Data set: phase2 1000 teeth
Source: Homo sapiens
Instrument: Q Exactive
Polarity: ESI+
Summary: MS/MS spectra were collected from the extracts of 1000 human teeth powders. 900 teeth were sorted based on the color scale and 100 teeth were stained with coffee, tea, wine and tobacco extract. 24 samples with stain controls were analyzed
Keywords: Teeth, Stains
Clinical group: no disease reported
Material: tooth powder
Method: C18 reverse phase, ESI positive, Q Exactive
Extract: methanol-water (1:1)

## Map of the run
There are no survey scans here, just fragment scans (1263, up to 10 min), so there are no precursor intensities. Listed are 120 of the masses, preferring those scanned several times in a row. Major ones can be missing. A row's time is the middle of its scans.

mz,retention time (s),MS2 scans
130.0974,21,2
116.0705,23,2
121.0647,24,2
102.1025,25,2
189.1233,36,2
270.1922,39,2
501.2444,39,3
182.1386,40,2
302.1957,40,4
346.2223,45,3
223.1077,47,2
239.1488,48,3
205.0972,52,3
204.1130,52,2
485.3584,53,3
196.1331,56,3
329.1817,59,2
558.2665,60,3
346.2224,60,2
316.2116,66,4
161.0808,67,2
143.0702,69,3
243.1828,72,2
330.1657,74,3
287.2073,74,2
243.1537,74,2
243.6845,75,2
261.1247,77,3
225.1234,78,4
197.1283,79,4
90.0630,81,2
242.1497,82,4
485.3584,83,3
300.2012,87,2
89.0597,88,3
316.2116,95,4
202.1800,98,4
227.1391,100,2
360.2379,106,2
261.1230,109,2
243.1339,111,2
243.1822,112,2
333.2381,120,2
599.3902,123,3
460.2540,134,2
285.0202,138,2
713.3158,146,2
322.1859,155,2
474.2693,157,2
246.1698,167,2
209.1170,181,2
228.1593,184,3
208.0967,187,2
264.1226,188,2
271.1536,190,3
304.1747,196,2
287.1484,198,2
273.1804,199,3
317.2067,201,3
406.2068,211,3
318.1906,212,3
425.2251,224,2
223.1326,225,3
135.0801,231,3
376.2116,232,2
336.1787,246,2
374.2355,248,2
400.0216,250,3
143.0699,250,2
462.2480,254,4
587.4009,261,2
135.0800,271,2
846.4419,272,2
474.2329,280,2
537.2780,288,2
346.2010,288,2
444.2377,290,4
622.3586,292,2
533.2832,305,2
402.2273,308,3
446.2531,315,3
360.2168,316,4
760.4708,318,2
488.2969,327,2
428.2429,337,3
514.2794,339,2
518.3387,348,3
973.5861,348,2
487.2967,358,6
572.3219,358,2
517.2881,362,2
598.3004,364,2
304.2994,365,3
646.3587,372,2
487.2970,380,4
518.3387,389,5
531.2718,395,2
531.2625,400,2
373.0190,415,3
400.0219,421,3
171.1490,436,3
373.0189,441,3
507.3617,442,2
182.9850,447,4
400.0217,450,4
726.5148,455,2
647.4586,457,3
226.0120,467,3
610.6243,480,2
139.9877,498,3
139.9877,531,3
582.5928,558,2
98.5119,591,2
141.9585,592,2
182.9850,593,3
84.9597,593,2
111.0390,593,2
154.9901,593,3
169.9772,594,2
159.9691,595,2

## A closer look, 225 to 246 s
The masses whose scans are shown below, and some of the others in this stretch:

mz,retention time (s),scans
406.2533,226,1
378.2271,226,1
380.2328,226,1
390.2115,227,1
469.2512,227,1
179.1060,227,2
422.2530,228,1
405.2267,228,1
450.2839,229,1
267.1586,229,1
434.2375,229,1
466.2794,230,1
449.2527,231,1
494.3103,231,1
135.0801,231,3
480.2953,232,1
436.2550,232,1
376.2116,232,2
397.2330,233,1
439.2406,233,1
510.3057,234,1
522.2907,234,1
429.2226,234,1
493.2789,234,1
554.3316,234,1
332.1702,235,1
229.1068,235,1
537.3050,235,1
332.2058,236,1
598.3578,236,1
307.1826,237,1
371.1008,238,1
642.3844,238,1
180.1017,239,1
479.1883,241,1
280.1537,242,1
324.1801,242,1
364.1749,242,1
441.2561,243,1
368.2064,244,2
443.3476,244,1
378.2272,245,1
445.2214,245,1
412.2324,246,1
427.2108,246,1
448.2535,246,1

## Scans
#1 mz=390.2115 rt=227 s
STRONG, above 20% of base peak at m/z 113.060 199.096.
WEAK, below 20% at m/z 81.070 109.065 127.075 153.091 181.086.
Likely formula C18H28O8 ([M+NH4]+, ion C18H32NO8+). Class: Carboxylic acids and derivatives.
Peaks:
- 113.060 C6H9O2+
- 127.075 C7H11O2+
- 181.086 C10H13O3+
- 199.096 C10H15O4+
Possible structures for C18H28O8 [M+NH4]+ (probability):
- C=C(C)C(=O)OCCOCCOCCOC(=O)C1CCCCC1C(=O)O (in silico), p=0.08
- C=C(C)C(=O)OCCOCCOCCOC(=O)C1CCC(C(=O)O)CC1 (in silico), p=0.08
- something else, p=0.84

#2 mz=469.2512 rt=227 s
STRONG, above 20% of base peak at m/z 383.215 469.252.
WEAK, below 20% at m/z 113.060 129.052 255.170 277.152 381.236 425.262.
Likely formula C21H38N2O8 ([M+Na]+, ion C21H38N2NaO8+).
Peaks:
- 113.060 C6H9O2+
- 129.052 C4H10NaO3+
- 277.152 C13H22N2NaO3+
- 381.236 C18H34N2NaO5+
- 383.215 C17H32N2NaO6+
- 425.262 C20H38N2NaO6+
- 469.252 C21H38N2NaO8+ precursor

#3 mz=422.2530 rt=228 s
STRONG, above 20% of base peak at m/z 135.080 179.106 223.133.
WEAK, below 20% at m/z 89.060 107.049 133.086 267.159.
Composition C23H36NO6+; not identified further.
Peaks:
- 135.080 C9H11O+
- 179.106 C11H15O2+
- 223.133 C13H19O3+
- 267.159 C15H23O4+

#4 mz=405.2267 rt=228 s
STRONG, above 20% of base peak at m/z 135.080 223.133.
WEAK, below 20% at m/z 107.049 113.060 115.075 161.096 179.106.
Likely formula C23H32O6 ([M+H]+, ion C23H33O6+).
Peaks:
- 107.049 C7H7O+
- 115.075 C6H11O2+
- 135.080 C9H11O+
- 223.133 C13H19O3+

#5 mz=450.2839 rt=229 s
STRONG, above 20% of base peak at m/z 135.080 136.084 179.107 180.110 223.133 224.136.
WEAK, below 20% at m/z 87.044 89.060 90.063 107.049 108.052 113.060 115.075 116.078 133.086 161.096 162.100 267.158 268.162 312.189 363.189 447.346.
Likely formula C25H36O6 ([M+NH4]+, ion C25H40NO6+).
Peaks:
- 87.044 C4H7O2+
- 107.049 C7H7O+
- 113.060 C6H9O2+
- 115.075 C6H11O2+
- 135.080 C9H11O+
- 161.096 C11H13O+
- 179.107 C11H15O2+
- 223.133 C13H19O3+
- 267.158 C15H23O4+

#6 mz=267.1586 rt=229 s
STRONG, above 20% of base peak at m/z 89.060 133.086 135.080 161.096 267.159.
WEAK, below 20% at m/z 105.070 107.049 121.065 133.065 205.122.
Composition C15H23O4+; not identified further.
Peaks:
- 105.070 C8H9+
- 107.049 C7H7O+
- 133.065 C9H9O+
- 135.080 C9H11O+
- 161.096 C11H13O+
- 267.159 C15H23O4+ precursor

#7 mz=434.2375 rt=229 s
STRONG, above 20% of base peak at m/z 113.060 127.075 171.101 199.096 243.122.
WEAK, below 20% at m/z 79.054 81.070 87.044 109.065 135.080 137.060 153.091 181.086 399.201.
Likely formula C20H32O9 ([M+NH4]+, ion C20H36NO9+).
Peaks:
- 81.070 C6H9+
- 109.065 C7H9O+
- 113.060 C6H9O2+
- 127.075 C7H11O2+
- 135.080 C9H11O+
- 171.101 C9H15O3+
- 199.096 C10H15O4+
- 243.122 C12H19O5+
- 399.201 C20H31O8+

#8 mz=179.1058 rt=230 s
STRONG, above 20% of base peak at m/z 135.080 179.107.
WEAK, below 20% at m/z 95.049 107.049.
Composition C11H15O2+; not identified further.
Peaks:
- 107.049 C7H7O+
- 135.080 C9H11O+
- 179.107 C11H15O2+ precursor
Possible structures for C11H14O2 [M+H]+ (probability):
- 3-(4-hydroxyphenyl)-3-methylbutanal, CC(C)(CC=O)c1ccc(O)cc1, p=0.21
- 2,4,4-trimethyl-1,3-benzodioxine, CC1Oc2ccccc2C(C)(C)O1, p=0.03
- something else, p=0.76

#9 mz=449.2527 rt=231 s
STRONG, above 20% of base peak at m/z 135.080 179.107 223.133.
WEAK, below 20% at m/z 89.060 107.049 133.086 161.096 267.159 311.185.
Likely formula C25H36O7 ([M+H]+, ion C25H37O7+).
Peaks:
- 107.049 C7H7O+
- 135.080 C9H11O+
- 161.096 C11H13O+
- 179.107 C11H15O2+
- 223.133 C13H19O3+
- 267.159 C15H23O4+
Possible structures for C25H36O7 [M+H]+ (probability):
- CC(C)(c1ccc(OCCOCCO)cc1)c1ccc(OCCOCCOCCO)cc1 (in silico), p=0.14
- CC(C)(c1ccc(OCCOCCO)cc1)c1ccc(OCCOCCO)c(CCO)c1, p=0.07
- CC(C)(c1ccc(OCCO)cc1)c1ccc(OCCOCCOCCOCCO)cc1 (in silico), p=0.05
- something else, p=0.74

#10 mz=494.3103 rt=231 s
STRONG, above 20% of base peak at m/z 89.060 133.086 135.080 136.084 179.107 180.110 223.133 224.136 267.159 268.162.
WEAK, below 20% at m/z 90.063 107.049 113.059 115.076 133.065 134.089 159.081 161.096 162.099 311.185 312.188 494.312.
Likely formula C27H40O7 ([M+NH4]+, ion C27H44NO7+).
Peaks:
- 107.049 C7H7O+
- 113.059 C6H9O2+
- 135.080 C9H11O+
- 161.096 C11H13O+
- 179.107 C11H15O2+
- 223.133 C13H19O3+
- 267.159 C15H23O4+
- 311.185 C17H27O5+
- 494.312 C27H44NO7+ precursor

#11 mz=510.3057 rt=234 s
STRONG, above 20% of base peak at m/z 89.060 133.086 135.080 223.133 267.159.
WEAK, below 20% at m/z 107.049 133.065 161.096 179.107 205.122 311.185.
Likely formula C27H40O8 ([M+NH4]+, ion C27H44NO8+).
Peaks:
- 107.049 C7H7O+
- 135.080 C9H11O+
- 161.096 C11H13O+
- 179.107 C11H15O2+
- 223.133 C13H19O3+
- 267.159 C15H23O4+
- 311.185 C17H27O5+
Possible structures for C27H40O8 [M+NH4]+ (probability):
- CC(C)(c1ccc(OCCOCCOCCO)cc1)c1ccc(OCCOCCOCCO)cc1, p=0.25
- CC(C)(c1ccc(OCCOCCO)cc1)c1ccc(OCCOCCOCCOCCO)cc1 (in silico), p=0.08
- CCC(c1ccc(OCCOCCOCCO)cc1)c1ccc(OCCOCCOCCO)cc1, p=0.04
- something else, p=0.63

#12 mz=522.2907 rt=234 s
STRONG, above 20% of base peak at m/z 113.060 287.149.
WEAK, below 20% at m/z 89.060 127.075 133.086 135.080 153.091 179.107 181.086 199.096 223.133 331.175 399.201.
Likely formula C24H40O11 ([M+NH4]+, ion C24H44NO11+).
Peaks:
- 89.060 C4H9O2+
- 113.060 C6H9O2+
- 133.086 C6H13O3+
- 135.080 C9H11O+
- 153.091 C9H13O2+
- 179.107 C11H15O2+
- 181.086 C10H13O3+
- 199.096 C10H15O4+
- 287.149 C14H23O6+
- 331.175 C16H27O7+

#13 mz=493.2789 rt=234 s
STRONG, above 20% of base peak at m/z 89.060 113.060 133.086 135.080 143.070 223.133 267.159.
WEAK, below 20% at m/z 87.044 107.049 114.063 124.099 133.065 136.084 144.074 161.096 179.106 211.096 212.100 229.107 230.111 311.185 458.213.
Comes out with scan 11, and together they fit one molecule, C27H40O8, as [M+NH4]+ there and [M+H]+ here. [M+H]+ of C27H40O8; best candidate, uncertain: CC(C)(c1ccc(OCCOCCOCCO)cc1)c1ccc(OCCOCCOCCO)cc1.
Peaks:
- 87.044 C4H7O2+
- 113.060 C6H9O2+
- 135.080 C9H11O+
- 143.070 C7H11O3+
- 161.096 C11H13O+
- 179.106 C11H15O2+
- 223.133 C13H19O3+
- 267.159 C15H23O4+
- 311.185 C17H27O5+
Possible structures for C27H40O8 [M+H]+ (probability):
- CC(C)(c1ccc(OCCOCCOCCO)cc1)c1ccc(OCCOCCOCCO)cc1, p=0.50
- CCC(c1ccc(OCCOCCOCCO)cc1)c1ccc(OCCOCCOCCO)cc1, p=0.04
- something else, p=0.46

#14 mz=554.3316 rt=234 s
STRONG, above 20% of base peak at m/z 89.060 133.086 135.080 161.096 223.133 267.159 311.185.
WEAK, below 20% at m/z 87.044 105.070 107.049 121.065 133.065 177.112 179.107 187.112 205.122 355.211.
Composition C29H48NO9+; not identified further.
Peaks:
- 89.060 C4H9O2+
- 107.049 C7H7O+
- 121.065 C8H9O+
- 133.065 C9H9O+
- 133.086 C6H13O3+
- 135.080 C9H11O+
- 161.096 C11H13O+
- 177.112 C8H17O4+
- 179.107 C11H15O2+
- 205.122 C13H17O2+
- 223.133 C13H19O3+
- 267.159 C15H23O4+
- 311.185 C17H27O5+
- 355.211 C19H31O6+

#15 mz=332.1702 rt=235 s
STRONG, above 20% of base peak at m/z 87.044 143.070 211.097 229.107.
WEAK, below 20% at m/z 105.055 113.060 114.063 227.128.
Composition C15H26NO7+; not identified further.
Peaks:
- 87.044 C4H7O2+
- 105.055 C4H9O3+
- 113.060 C6H9O2+
- 143.070 C7H11O3+
- 211.097 C11H15O4+
- 229.107 C11H17O5+

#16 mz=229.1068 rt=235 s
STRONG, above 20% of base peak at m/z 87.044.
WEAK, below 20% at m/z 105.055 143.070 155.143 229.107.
Tentative composition C11H17O5+. May be an in-source fragment.
Peaks:
- 87.044 C4H7O2+
- 105.055 C4H9O3+
- 143.070 C7H11O3+
- 229.107 C11H17O5+ precursor

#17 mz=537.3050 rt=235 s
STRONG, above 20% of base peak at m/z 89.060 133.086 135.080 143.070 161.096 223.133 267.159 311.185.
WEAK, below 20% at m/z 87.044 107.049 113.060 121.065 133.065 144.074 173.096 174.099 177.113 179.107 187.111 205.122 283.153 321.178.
Likely formula C29H44O9 ([M+H]+, ion C29H45O9+).
Peaks:
- 89.060 C4H9O2+
- 107.049 C7H7O+
- 113.060 C6H9O2+
- 133.065 C9H9O+
- 133.086 C6H13O3+
- 135.080 C9H11O+
- 143.070 C7H11O3+
- 161.096 C11H13O+
- 179.107 C11H15O2+
- 205.122 C13H17O2+
- 223.133 C13H19O3+
- 267.159 C15H23O4+
- 311.185 C17H27O5+
Possible structures for C29H44O9 [M+H]+ (probability):
- CC(C)(c1ccc(OCCOCCOCCO)cc1)c1ccc(OCCOCCOCCOCCO)cc1 (in silico), p=0.19
- CC(C)(c1ccc(OCCOCCOCCO)cc1)c1ccc(OCCOCCOCCO)c(CCO)c1, p=0.07
- something else, p=0.74

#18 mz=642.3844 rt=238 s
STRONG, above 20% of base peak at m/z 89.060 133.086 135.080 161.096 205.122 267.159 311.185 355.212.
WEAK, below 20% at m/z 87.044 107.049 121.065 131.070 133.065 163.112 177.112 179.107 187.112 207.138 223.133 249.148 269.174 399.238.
Likely formula C33H52O11 ([M+NH4]+, ion C33H56NO11+).
Peaks:
- 87.044 C4H7O2+
- 89.060 C4H9O2+
- 107.049 C7H7O+
- 121.065 C8H9O+
- 133.065 C9H9O+
- 133.086 C6H13O3+
- 135.080 C9H11O+
- 161.096 C11H13O+
- 163.112 C11H15O+
- 177.112 C8H17O4+
- 179.107 C11H15O2+
- 187.112 C13H15O+
- 205.122 C13H17O2+
- 207.138 C13H19O2+
- 223.133 C13H19O3+
- 249.148 C15H21O3+
- 267.159 C15H23O4+
- 311.185 C17H27O5+
- 355.212 C19H31O6+
- 399.238 C21H35O7+
Possible structures for C33H52O11 [M+NH4]+ (probability):
- CC(C)(c1ccc(OCCOCCOCCOCCO)cc1)c1ccc(OCCOCCOCCOCCOCCO)cc1 (in silico), p=0.19
- something else, p=0.81

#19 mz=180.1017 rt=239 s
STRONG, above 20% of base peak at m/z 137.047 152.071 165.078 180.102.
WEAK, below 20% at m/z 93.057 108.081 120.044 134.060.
Composition C10H14NO2+; not identified further.
Peaks:
- 108.081 C7H10N+
- 120.044 C7H6NO+
- 134.060 C8H8NO+
- 137.047 C7H7NO2+•
- 152.071 C8H10NO2+
- 165.078 C9H11NO2+•
- 180.102 C10H14NO2+ precursor

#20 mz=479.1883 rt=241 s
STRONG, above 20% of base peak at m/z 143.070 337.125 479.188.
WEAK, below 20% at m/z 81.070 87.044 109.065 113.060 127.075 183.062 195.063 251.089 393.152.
Likely formula C22H32O10 ([M+Na]+, ion C22H32NaO10+).
Peaks:
- 81.070 C6H9+
- 87.044 C4H7O2+
- 113.060 C6H9O2+
- 143.070 C7H11O3+
- 195.063 C8H12NaO4+
- 337.125 C15H22NaO7+
- 393.152 C18H26NaO8+
- 479.188 C22H32NaO10+ precursor
Possible structures for C22H32O10 [M+Na]+ (probability):
- C=C(C)C(=O)OCC(O)COC(=O)C1CCCCC1C(=O)OCC(O)COC(=O)C(=C)C, p=0.08
- C=C(C)C(=O)OCC(O)COC(=O)C1CCC(C(=O)OCC(O)COC(=O)C(=C)C)CC1, p=0.04
- C=C(C)C(=O)OCC(O)COC(=O)C(=C)CC(C)(C)C(=O)OCC(O)COC(=O)C(=C)C, p=0.03
- something else, p=0.85

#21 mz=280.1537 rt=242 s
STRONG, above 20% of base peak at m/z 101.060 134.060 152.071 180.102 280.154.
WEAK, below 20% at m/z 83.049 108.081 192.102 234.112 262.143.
Composition C15H22NO4+; not identified further. Class: Benzene and substituted derivatives.
Peaks:
- 83.049 C5H7O+
- 101.060 C5H9O2+
- 108.081 C7H10N+
- 134.060 C8H8NO+
- 152.071 C8H10NO2+
- 180.102 C10H14NO2+
- 234.112 C13H16NO3+
- 262.143 C15H20NO3+
- 280.154 C15H22NO4+ precursor

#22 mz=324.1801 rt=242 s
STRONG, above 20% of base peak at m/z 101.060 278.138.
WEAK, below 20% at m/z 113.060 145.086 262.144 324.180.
Composition C17H26NO5+; not identified further.
Peaks:
- 101.060 C5H9O2+
- 113.060 C6H9O2+
- 145.086 C7H13O3+
- 262.144 C15H20NO3+
- 278.138 C15H20NO4+
- 324.180 C17H26NO5+ precursor

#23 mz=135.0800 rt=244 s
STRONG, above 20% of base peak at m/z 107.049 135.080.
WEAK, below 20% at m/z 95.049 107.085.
Composition C9H11O+; not identified further.
Peaks:
- 95.049 C6H7O+
- 107.049 C7H7O+
- 107.085 C8H11+
- 135.080 C9H11O+ precursor

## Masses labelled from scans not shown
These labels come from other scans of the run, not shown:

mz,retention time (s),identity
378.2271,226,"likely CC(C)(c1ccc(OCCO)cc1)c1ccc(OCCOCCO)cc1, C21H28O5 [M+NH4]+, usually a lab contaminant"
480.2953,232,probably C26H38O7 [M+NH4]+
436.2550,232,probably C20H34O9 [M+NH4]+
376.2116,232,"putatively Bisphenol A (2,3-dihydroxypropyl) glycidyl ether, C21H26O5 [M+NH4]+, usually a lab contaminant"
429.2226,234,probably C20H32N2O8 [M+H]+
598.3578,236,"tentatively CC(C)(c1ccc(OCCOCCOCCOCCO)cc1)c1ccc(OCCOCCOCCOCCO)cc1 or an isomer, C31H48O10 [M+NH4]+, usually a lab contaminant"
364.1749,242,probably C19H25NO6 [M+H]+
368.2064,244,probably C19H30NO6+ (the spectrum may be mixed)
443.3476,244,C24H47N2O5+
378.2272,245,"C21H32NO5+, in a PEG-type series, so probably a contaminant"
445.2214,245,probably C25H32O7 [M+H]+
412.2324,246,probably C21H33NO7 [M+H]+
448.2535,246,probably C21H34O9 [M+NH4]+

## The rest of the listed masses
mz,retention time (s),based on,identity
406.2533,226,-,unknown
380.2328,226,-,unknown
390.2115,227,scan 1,probably C18H28O8 [M+NH4]+
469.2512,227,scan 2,probably C21H38N2O8 [M+Na]+
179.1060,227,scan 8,C11H15O2+
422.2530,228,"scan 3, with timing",probably [M+NH4]+ of the molecule that gives 405.2267 (C23H32O6)
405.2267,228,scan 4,probably C23H32O6 [M+H]+
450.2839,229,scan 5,probably C25H36O6 [M+NH4]+
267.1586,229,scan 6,C15H23O4+
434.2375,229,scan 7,probably C20H32O9 [M+NH4]+
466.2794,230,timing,probably [M+NH4]+ of the molecule that gives 449.2527 (C25H36O7)
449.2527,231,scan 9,probably C25H36O7 [M+H]+
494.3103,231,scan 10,probably C27H40O7 [M+NH4]+
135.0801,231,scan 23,C9H11O+
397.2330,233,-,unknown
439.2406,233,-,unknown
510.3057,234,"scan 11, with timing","probably [M+NH4]+ of the molecule that gives 493.2789 (C27H40O8), usually a lab contaminant"
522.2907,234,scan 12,probably C24H40O11 [M+NH4]+
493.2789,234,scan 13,"tentatively CC(C)(c1ccc(OCCOCCOCCO)cc1)c1ccc(OCCOCCOCCO)cc1, C27H40O8 [M+H]+, usually a lab contaminant"
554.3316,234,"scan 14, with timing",probably [M+NH4]+ of the molecule that gives 537.3050 (C29H44O9)
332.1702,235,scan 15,C15H26NO7+
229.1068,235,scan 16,tentatively C11H17O5+
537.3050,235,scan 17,probably C29H44O9 [M+H]+
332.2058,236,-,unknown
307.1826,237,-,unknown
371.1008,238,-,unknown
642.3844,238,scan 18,"probably C33H52O11 [M+NH4]+, in a PEG-type series, so probably a contaminant"
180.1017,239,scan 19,C10H14NO2+
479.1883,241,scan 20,probably C22H32O10 [M+Na]+
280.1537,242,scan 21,C15H22NO4+
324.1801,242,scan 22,C17H26NO5+
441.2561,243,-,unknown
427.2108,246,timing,probably [M+H-H2O]+ of the molecule that gives 445.2214 (C25H32O7)

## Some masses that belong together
- At 228 s, 2 masses probably come from one molecule, C23H32O6: 405.2267 [M+H]+ and 422.2530 [M+NH4]+.
- At 231 s, 2 masses probably come from one molecule, C25H36O7: 449.2527 [M+H]+ and 466.2794 [M+NH4]+.
- At 234 s, 2 masses probably come from one molecule, tentatively CC(C)(c1ccc(OCCOCCOCCO)cc1)c1ccc(OCCOCCOCCO)cc1 (C27H40O8), usually a lab contaminant: 493.2789 [M+H]+ and 510.3057 [M+NH4]+.
- At 235 s, 2 masses probably come from one molecule, C29H44O9: 537.3050 [M+H]+ and 554.3316 [M+NH4]+.
- At 245 s, 2 masses probably come from one molecule, C25H32O7: 445.2214 [M+H]+ and 427.2108 [M+H-H2O]+.